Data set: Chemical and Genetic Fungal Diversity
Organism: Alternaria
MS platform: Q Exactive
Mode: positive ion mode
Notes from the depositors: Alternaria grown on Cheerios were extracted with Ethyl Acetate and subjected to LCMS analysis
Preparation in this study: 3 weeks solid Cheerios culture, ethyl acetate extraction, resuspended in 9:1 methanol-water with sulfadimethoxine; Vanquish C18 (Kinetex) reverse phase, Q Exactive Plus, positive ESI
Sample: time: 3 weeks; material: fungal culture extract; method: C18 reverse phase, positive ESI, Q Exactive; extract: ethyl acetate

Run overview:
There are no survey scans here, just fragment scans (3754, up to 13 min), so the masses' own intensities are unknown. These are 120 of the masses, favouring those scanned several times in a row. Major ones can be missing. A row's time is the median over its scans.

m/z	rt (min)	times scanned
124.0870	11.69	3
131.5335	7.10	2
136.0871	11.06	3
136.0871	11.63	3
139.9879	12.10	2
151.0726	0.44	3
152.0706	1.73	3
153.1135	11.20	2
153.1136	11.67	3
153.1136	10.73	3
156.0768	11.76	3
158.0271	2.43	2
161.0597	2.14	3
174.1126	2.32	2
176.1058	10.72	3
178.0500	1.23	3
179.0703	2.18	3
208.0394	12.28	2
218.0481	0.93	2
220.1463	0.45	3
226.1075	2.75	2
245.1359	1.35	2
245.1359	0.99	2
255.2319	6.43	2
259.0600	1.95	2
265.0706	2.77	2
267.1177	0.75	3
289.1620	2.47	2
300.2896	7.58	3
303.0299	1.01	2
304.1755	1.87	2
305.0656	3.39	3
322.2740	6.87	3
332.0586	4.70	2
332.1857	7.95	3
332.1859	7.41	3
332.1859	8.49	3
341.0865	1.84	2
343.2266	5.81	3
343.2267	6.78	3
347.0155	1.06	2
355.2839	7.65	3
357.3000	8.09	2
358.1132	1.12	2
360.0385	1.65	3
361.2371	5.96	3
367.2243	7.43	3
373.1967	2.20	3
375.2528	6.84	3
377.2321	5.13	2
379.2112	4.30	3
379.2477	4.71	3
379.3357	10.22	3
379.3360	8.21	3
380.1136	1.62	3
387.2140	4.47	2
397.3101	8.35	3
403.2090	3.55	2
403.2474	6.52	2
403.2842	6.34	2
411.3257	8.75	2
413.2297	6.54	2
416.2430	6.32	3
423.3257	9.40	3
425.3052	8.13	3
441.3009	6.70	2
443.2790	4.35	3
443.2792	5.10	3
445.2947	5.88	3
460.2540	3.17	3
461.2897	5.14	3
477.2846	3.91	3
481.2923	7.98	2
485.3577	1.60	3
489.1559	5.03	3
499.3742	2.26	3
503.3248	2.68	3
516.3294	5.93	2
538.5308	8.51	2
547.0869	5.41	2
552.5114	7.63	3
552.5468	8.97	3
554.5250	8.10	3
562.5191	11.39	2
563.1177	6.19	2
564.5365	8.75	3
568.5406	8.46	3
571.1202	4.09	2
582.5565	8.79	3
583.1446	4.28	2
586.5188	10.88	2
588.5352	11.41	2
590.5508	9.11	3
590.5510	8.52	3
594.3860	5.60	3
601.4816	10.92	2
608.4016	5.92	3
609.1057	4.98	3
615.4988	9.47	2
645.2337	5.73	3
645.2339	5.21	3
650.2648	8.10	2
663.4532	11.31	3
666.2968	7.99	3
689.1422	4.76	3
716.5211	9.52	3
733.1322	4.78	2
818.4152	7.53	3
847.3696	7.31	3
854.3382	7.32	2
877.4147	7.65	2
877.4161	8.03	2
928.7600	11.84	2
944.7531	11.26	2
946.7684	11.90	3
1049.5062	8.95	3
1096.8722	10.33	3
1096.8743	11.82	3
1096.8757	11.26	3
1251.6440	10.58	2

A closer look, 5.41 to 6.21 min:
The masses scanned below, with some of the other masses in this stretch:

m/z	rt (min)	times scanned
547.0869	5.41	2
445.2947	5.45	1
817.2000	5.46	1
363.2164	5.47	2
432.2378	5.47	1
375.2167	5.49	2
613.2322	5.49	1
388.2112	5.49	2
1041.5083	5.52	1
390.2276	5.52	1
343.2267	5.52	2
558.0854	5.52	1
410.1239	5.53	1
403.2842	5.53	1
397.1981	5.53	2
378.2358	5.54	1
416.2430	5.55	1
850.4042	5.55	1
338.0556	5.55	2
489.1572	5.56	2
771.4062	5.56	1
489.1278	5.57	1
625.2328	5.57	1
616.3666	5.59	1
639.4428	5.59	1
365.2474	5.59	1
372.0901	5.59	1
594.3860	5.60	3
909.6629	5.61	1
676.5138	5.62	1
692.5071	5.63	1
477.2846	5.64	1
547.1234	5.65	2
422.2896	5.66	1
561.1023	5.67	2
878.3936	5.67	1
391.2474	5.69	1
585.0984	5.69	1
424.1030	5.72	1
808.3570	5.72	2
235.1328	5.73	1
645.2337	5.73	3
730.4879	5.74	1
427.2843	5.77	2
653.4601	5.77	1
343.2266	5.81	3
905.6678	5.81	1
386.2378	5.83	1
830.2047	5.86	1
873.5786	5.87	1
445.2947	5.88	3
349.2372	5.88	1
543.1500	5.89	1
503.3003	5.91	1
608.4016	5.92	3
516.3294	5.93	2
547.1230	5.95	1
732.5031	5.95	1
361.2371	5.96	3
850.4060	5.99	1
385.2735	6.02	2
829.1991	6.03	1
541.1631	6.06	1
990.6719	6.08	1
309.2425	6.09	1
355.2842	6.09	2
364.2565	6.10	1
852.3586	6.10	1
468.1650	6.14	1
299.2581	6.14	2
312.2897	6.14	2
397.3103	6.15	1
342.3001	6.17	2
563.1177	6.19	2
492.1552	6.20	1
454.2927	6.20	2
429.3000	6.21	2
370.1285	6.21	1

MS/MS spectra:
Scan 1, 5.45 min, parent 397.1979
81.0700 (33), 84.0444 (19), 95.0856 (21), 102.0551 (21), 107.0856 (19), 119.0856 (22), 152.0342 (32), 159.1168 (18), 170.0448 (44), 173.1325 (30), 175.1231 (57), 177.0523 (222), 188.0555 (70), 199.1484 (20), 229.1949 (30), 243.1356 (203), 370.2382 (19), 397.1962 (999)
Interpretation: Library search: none. Formula: undetermined. Low-mass fragments fit 173.1325 C13H17+, 170.0448 C7H8NO4+, 159.1168 C12H15+, 119.0856 C9H11+, 107.0856 C8H11+, 102.0551 C4H8NO2+, 95.0856 C7H11+, 84.0444 C4H6NO+, 81.0700 C6H9+.

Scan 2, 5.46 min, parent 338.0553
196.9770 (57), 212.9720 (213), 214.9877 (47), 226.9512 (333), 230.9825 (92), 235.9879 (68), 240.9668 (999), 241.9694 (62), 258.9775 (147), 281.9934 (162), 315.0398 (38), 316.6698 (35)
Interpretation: Likely inorganic or metal-containing ion.

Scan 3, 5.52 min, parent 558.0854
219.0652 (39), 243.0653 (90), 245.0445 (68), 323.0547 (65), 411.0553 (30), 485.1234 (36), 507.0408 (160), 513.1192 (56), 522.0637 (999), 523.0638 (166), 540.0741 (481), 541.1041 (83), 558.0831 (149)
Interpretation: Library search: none. Candidate ion formulas, none certain: C23H21NNaO14+, score 0.46; C18H25NO17P+, score 0.38; C29H20NO9S+, score 0.14. Precursor loses H2O to 540.0741, 2 H2O to 522.0637.

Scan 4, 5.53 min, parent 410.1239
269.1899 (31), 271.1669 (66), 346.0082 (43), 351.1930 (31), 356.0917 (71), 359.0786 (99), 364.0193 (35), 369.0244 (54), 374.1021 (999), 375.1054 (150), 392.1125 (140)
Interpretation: Likely formula C22H19NO7 ([M+H]+, ion C22H20NO7+).
Peaks:
  m/z 356.0917 C22H14NO4+ (loss of 3 H2O)
  m/z 374.1021 C22H16NO5+ (loss of 2 H2O)
  m/z 392.1125 C22H18NO6+ (loss of H2O)

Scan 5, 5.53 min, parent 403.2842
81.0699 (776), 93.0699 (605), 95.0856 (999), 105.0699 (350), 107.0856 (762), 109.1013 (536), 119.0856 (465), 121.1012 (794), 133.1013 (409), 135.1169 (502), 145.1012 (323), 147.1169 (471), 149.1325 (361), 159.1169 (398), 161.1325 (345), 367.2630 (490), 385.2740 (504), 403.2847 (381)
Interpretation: Tentatively terpestacin, CC1=CCC2(C)C(=O)C(O)=C(C(C)CO)C2CC=C(C)C(O)CCC(C)=CCC1 (C25H38O4, [M+H]+).
Peaks:
  m/z 81.0699 C6H9+
  m/z 93.0699 C7H9+
  m/z 95.0856 C7H11+
  m/z 105.0699 C8H9+
  m/z 107.0856 C8H11+
  m/z 109.1013 C8H13+
  m/z 119.0856 C9H11+
  m/z 121.1012 C9H13+
  m/z 133.1013 C10H13+
  m/z 135.1169 C10H15+
  m/z 145.1012 C11H13+
  m/z 147.1169 C11H15+
  m/z 149.1325 C11H17+
  m/z 159.1169 C12H15+
  m/z 161.1325 C12H17+
  m/z 367.2630 C25H35O2+ (loss of 2 H2O)
  m/z 385.2740 C25H37O3+ (loss of H2O)
  m/z 403.2847 precursor
Chance of each structure for C25H38O4 [M+H]+:
  0.51 terpestacin, CC1=CCC2(C)C(=O)C(O)=C(C(C)CO)C2CC=C(C)C(O)CCC(C)=CCC1
  0.49 other

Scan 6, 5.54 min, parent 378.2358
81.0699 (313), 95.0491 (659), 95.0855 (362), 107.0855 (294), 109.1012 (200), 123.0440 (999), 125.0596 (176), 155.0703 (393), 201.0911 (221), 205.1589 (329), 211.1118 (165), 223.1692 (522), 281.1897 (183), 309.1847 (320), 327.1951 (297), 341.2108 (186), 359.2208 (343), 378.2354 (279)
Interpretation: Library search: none. Formula: undetermined. Low-mass fragments fit 155.0703 C8H11O3+, 125.0596 C7H9O2+, 123.0440 C7H7O2+, 109.1012 C8H13+, 107.0855 C8H11+, 95.0855 C7H11+, 95.0491 C6H7O+, 81.0699 C6H9+.

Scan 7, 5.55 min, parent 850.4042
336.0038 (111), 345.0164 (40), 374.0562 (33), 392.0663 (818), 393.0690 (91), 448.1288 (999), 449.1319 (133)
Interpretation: Best ion formula, uncertain: C46H60NO14+. Another ion of the same compound would help confirm this.

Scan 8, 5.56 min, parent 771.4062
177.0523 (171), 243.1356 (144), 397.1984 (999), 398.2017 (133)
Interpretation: Best ion formula, uncertain: C44H60NaO10+.
Peaks:
  m/z 177.0523 C8H10NaO3+
  m/z 243.1356 C14H20NaO2+
  m/z 397.1984 C22H30NaO5+

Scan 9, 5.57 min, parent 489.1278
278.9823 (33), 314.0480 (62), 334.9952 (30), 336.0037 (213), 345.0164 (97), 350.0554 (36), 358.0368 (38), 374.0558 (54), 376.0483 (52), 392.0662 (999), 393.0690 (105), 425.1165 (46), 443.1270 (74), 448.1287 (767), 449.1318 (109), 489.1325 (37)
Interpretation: Likely formula C23H27ClO8 ([M+Na]+, ion C23H27ClNaO8+). Another ion of the same compound would help confirm this.
Peaks:
  m/z 336.0037 C15H9ClO7+•
  m/z 392.0662 C19H17ClO7+•
  m/z 448.1287 C23H25ClO7+•
  m/z 489.1325 precursor

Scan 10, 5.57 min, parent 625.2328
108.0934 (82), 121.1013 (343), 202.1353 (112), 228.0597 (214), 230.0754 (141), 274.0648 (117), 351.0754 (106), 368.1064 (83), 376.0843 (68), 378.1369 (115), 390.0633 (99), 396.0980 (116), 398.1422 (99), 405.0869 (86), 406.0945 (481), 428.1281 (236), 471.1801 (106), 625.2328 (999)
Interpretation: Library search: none. Formula: undetermined. Low-mass fragments fit 121.1013 C9H13+.

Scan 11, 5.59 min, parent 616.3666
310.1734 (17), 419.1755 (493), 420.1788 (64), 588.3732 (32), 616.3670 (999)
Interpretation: Best ion formula, uncertain: C30H51N5NaO7+. A better scan would help confirm this.

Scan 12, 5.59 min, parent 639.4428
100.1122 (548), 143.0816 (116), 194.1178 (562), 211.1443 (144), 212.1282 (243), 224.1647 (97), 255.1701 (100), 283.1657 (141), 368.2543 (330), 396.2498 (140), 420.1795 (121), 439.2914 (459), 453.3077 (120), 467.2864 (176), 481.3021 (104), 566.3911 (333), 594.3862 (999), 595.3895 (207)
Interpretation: Best ion formula, uncertain: C32H59N6O7+. Another ion of the same compound would help confirm this.
Peaks:
  m/z 100.1122 C6H14N+
  m/z 143.0816 C6H11N2O2+
  m/z 194.1178 C11H16NO2+
  m/z 211.1443 C11H19N2O2+
  m/z 212.1282 C11H18NO3+
  m/z 224.1647 C13H22NO2+
  m/z 255.1701 C13H23N2O3+
  m/z 368.2543 C19H34N3O4+
  m/z 396.2498 C20H34N3O5+
  m/z 439.2914 C22H39N4O5+
  m/z 453.3077 C23H41N4O5+
  m/z 467.2864 C23H39N4O6+
  m/z 481.3021 C24H41N4O6+
  m/z 566.3911 C29H52N5O6+ (loss of C3H7NO)
  m/z 594.3862 C30H52N5O7+ (loss of C2H7N)

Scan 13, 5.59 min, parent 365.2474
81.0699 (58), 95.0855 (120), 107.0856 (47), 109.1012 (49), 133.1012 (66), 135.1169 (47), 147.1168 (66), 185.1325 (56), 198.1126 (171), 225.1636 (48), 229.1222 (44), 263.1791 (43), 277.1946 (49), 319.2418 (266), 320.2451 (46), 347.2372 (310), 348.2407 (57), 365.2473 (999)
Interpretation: Best ion formula, uncertain: C25H33O2+.
Peaks:
  m/z 81.0699 C6H9+
  m/z 95.0855 C7H11+
  m/z 107.0856 C8H11+
  m/z 109.1012 C8H13+
  m/z 133.1012 C10H13+
  m/z 135.1169 C10H15+
  m/z 147.1168 C11H15+
  m/z 185.1325 C14H17+
  m/z 225.1636 C17H21+
  m/z 229.1222 C15H17O2+
  m/z 263.1791 C20H23+
  m/z 277.1946 C21H25+ (loss of C4H8O2)
  m/z 319.2418 C24H31+ (loss of CH2O2)
  m/z 347.2372 C25H31O+ (loss of H2O)
  m/z 365.2473 precursor

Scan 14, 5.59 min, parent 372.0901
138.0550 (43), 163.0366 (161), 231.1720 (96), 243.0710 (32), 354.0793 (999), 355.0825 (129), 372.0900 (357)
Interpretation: Formula C13H19NO10 ([M+Na]+), rings plus double bonds: 5. No structure assigned.
Peaks:
  m/z 138.0550 C7H8NO2+
  m/z 163.0366 C7H8NaO3+
  m/z 354.0793 C13H17NNaO9+ (loss of H2O)
  m/z 372.0900 precursor

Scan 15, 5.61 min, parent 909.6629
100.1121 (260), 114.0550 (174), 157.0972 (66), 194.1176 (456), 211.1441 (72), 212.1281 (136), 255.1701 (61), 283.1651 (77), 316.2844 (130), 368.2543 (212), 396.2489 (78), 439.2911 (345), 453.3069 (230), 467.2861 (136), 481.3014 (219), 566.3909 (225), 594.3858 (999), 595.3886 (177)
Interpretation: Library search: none. Formula: undetermined. Low-mass fragments fit 157.0972 C7H13N2O2+, 114.0550 C5H8NO2+, 100.1121 C6H14N+.

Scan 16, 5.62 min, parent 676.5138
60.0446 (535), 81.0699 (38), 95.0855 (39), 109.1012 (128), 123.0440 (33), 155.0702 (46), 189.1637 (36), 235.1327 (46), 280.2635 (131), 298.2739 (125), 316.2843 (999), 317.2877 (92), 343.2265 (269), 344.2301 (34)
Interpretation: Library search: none. Candidate ion formulas, none certain: C40H70NO7+, score 0.84. Top candidate: [M+H]+ of C40H69NO7. Assuming C40H70NO7+: fragment formulas: 343.2265 C22H31O3+, 316.2843 C18H38NO3+, 298.2739 C18H36NO2+, 280.2635 C18H34NO+, 235.1327 C14H19O3+, 155.0702 C8H11O3+, 109.1012 C8H13+, 60.0446 C2H6NO+.

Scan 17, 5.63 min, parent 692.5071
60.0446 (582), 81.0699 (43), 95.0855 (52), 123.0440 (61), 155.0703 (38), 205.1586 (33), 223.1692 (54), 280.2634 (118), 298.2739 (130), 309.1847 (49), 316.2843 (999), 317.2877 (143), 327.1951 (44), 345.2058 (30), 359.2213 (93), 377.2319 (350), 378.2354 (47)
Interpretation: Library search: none. Candidate ion formulas, none certain: C38H71NNaO8+, score 0.26. Low-mass fragments fit 123.0440 C7H7O2+, 95.0855 C7H11+, 60.0446 C2H6NO+.

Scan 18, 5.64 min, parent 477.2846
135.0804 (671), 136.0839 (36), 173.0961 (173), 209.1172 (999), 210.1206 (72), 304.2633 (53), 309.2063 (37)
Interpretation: Likely CCCCOCCOCC(O)COc1ccc(C(C)(C)c2ccc(OCC(O)CO)cc2)cc1 (C27H40O7, [M+H]+).
Peaks:
  m/z 135.0804 C9H11O+
  m/z 173.0961 C12H13O+
  m/z 209.1172 C12H17O3+ from *C(C)(C)c1ccc(OCC(O)CO)cc1
Chance of each structure for C27H40O7 [M+H]+:
  0.74 CCCCOCCOCC(O)COc1ccc(C(C)(C)c2ccc(OCC(O)CO)cc2)cc1
  0.26 other

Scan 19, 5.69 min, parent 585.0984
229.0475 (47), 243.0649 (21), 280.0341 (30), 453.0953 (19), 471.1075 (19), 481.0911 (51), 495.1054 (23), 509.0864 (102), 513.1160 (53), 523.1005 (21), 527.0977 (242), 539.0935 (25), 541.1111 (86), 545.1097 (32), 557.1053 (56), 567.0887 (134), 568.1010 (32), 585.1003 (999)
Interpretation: Likely formula C29H22O12 ([M+Na]+, ion C29H22NaO12+).
Peaks:
  m/z 229.0475 C11H10NaO4+
  m/z 243.0649 C14H11O4+
  m/z 280.0341 C14H9NaO5+•
  m/z 453.0953 C25H18NaO7+
  m/z 471.1075 C27H19O8+
  m/z 495.1054 C27H20NaO8+ (loss of C2H2O4)
  m/z 509.0864 C29H17O9+
  m/z 513.1160 C27H22NaO9+ (loss of C2O3)
  m/z 523.1005 C28H20NaO9+ (loss of CH2O3)
  m/z 527.0977 C29H19O10+
  m/z 539.0935 C28H20NaO10+ (loss of CH2O2)
  m/z 541.1111 C28H22NaO10+ (loss of CO2)
  m/z 545.1097 C29H21O11+ (loss of HNaO)
  m/z 557.1053 C28H22NaO11+ (loss of CO)
  m/z 567.0887 C29H20NaO11+ (loss of H2O)
  m/z 585.1003 precursor

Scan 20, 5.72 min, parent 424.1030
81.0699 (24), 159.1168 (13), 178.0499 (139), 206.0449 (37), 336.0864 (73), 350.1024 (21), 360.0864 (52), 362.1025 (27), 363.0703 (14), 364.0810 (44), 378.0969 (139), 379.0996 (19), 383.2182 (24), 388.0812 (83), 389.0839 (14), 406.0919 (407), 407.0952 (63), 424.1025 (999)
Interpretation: The ion is C22H18NO8+.
Peaks:
  m/z 81.0699 C6H9+
  m/z 178.0499 C9H8NO3+
  m/z 206.0449 C10H8NO4+
  m/z 336.0864 C19H14NO5+ (loss of C3H4O3)
  m/z 350.1024 C20H16NO5+ (loss of C2H2O3)
  m/z 360.0864 C21H14NO5+ (loss of CH2O2 + H2O)
  m/z 362.1025 C21H16NO5+ (loss of CH2O3)
  m/z 364.0810 C20H14NO6+ (loss of C2H4O2)
  m/z 378.0969 C21H16NO6+ (loss of CH2O2)
  m/z 388.0812 C22H14NO6+ (loss of 2 H2O)
  m/z 406.0919 C22H16NO7+ (loss of H2O)
  m/z 424.1025 precursor

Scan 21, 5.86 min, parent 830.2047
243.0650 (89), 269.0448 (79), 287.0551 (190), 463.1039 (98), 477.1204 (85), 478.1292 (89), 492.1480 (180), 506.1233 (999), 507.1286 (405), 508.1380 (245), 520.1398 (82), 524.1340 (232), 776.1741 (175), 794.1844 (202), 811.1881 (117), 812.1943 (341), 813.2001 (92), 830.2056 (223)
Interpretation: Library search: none. Formula: undetermined. Precursor loses H2O to 812.1943, 2 H2O to 794.1844, 3 H2O to 776.1741.

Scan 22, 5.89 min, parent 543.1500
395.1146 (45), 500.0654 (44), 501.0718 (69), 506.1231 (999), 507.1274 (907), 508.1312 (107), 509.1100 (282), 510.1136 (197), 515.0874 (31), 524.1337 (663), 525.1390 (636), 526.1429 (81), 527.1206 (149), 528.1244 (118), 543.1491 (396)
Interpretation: Best ion formula, uncertain: C30H24NO9+. The selected precursor is its M+1 isotope peak.

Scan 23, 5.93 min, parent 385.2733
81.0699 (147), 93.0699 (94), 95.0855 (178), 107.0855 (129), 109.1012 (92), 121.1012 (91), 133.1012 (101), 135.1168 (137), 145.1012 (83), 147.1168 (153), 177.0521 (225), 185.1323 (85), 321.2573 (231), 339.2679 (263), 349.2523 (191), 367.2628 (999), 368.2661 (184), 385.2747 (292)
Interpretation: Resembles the [M+H-H2O]+ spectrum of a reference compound (CC(C=CC(=O)O)C1CCC2C3CCC4CC(O)CCC4(C)C3CC(O)C12C, m/z 373.2737); the precursor differs by +C. That gives C25H37O3+. The formula is firmer than the structure.
Peaks:
  m/z 95.0855 C7H11+
  m/z 107.0855 C8H11+
  m/z 109.1012 C8H13+
  m/z 121.1012 C9H13+
  m/z 133.1012 C10H13+
  m/z 135.1168 C10H15+
  m/z 145.1012 C11H13+
  m/z 147.1168 C11H15+
  m/z 185.1323 C14H17+
  m/z 321.2573 C24H33+ (loss of CH2O2 + H2O)
  m/z 339.2679 C24H35O+ (loss of CH2O2)
  m/z 349.2523 C25H33O+ (loss of 2 H2O)
  m/z 367.2628 C25H35O2+ (loss of H2O)
  m/z 385.2747 precursor

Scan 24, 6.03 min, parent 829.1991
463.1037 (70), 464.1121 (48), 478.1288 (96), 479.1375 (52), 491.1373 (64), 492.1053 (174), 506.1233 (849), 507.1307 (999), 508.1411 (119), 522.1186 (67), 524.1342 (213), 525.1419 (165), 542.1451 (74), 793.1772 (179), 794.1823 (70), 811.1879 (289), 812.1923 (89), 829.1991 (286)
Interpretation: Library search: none. Formula: undetermined. Precursor loses H2O to 811.1879, 2 H2O to 793.1772.

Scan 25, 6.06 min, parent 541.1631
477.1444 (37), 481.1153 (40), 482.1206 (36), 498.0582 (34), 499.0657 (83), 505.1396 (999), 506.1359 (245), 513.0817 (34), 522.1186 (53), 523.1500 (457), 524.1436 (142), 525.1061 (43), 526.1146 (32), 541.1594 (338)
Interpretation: Best ion formula, uncertain: C30H25N2O8+.
Peaks:
  m/z 505.1396 C30H21N2O6+ (loss of 2 H2O)
  m/z 523.1500 C30H23N2O7+ (loss of H2O)
  m/z 541.1594 precursor

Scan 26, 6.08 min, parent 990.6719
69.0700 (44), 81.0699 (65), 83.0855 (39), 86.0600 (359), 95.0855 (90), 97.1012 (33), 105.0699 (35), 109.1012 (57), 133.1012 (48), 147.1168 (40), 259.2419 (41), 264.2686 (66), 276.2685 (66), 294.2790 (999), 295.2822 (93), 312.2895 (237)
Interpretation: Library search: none. Formula: undetermined. Low-mass fragments fit 109.1012 C8H13+, 95.0855 C7H11+, 86.0600 C4H8NO+, 81.0699 C6H9+.

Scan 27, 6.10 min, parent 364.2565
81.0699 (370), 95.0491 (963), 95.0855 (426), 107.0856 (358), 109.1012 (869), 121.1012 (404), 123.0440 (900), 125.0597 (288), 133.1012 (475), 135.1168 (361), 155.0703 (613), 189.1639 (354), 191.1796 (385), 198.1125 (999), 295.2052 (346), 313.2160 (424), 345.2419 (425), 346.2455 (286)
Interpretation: Best ion formula, uncertain: C22H35O4+. The selected precursor is its M+1 isotope peak.

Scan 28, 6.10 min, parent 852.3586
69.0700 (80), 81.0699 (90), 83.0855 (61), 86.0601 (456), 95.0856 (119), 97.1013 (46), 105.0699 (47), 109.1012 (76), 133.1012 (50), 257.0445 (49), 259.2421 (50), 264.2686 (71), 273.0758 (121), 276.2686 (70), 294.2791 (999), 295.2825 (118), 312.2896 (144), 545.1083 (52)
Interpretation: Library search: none. Formula: undetermined. Low-mass fragments fit 133.1012 C10H13+, 109.1012 C8H13+, 95.0856 C7H11+, 86.0601 C4H8NO+, 83.0855 C6H11+, 81.0699 C6H9+, 69.0700 C5H9+.

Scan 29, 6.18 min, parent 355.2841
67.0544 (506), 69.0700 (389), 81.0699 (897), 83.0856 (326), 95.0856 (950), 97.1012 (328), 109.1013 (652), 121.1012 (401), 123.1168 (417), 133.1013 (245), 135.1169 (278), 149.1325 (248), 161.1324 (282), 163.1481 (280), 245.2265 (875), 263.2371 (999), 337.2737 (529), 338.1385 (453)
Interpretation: Likely formula C21H38O4 ([M+H]+, ion C21H39O4+).
Peaks:
  m/z 67.0544 C5H7+
  m/z 69.0700 C5H9+
  m/z 81.0699 C6H9+
  m/z 83.0856 C6H11+
  m/z 95.0856 C7H11+
  m/z 97.1012 C7H13+
  m/z 109.1013 C8H13+
  m/z 121.1012 C9H13+
  m/z 123.1168 C9H15+
  m/z 133.1013 C10H13+
  m/z 135.1169 C10H15+
  m/z 149.1325 C11H17+
  m/z 161.1324 C12H17+
  m/z 163.1481 C12H19+
  m/z 245.2265 C18H29+
  m/z 263.2371 C18H31O+ (loss of C3H8O3)
  m/z 337.2737 C21H37O3+ (loss of H2O)

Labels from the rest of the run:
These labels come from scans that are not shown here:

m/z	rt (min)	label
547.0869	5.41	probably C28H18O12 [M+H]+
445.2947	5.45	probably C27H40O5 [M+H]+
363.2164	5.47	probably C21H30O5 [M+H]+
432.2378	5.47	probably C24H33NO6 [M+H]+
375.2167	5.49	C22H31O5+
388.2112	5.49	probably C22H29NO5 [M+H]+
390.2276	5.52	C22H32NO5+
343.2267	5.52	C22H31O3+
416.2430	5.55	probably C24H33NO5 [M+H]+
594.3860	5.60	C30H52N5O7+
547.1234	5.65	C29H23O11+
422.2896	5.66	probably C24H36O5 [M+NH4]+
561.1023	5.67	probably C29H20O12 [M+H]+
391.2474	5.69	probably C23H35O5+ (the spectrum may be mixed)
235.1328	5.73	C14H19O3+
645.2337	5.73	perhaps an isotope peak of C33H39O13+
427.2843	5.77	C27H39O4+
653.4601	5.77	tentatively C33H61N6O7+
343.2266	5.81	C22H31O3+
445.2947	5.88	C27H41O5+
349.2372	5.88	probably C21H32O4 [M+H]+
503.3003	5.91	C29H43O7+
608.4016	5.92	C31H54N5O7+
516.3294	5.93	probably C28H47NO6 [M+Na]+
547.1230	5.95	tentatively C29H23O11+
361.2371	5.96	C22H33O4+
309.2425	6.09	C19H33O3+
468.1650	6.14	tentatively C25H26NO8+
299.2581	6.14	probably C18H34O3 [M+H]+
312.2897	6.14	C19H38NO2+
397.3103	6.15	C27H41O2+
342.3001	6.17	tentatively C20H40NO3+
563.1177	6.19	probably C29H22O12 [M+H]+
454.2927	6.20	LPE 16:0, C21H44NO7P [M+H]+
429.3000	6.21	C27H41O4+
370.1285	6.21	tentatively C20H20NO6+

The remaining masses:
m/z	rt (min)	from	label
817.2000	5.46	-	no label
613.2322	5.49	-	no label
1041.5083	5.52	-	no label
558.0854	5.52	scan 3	no label
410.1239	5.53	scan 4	probably C22H19NO7 [M+H]+
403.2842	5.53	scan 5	tentatively terpestacin, C25H38O4 [M+H]+
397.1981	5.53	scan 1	no label
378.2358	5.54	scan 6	no label
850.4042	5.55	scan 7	tentatively C46H60NO14+
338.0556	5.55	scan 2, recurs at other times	probably an inorganic or metal-containing ion (perhaps background, or a peak's tail)
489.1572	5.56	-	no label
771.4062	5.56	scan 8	tentatively C44H60NaO10+
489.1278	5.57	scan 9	probably C23H27ClO8 [M+Na]+
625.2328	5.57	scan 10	no label
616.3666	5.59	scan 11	tentatively C30H51N5NaO7+
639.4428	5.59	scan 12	tentatively C32H59N6O7+
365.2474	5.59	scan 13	tentatively C25H33O2+
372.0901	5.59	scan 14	probably C13H19NO10 [M+Na]+
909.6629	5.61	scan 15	no label
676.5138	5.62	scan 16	no label
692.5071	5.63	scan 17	no label
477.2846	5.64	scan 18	likely CCCCOCCOCC(O)COc1ccc(C(C)(C)c2ccc(OCC(O)CO)cc2)cc1, C27H40O7 [M+H]+, usually a lab contaminant
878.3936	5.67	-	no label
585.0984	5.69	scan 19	probably C29H22O12 [M+Na]+
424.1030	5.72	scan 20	C22H18NO8+
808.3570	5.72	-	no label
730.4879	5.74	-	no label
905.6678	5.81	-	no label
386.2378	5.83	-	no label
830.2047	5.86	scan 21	no label
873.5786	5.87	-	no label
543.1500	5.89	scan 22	perhaps an isotope peak of C30H24NO9+
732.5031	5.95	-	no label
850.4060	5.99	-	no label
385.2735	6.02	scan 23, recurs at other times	C25H37O3+ (perhaps background, or a peak's tail)
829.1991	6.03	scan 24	no label
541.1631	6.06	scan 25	tentatively C30H25N2O8+
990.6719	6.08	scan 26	no label
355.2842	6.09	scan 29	probably C21H38O4 [M+H]+
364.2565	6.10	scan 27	perhaps an isotope peak of C22H35O4+
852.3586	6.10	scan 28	no label
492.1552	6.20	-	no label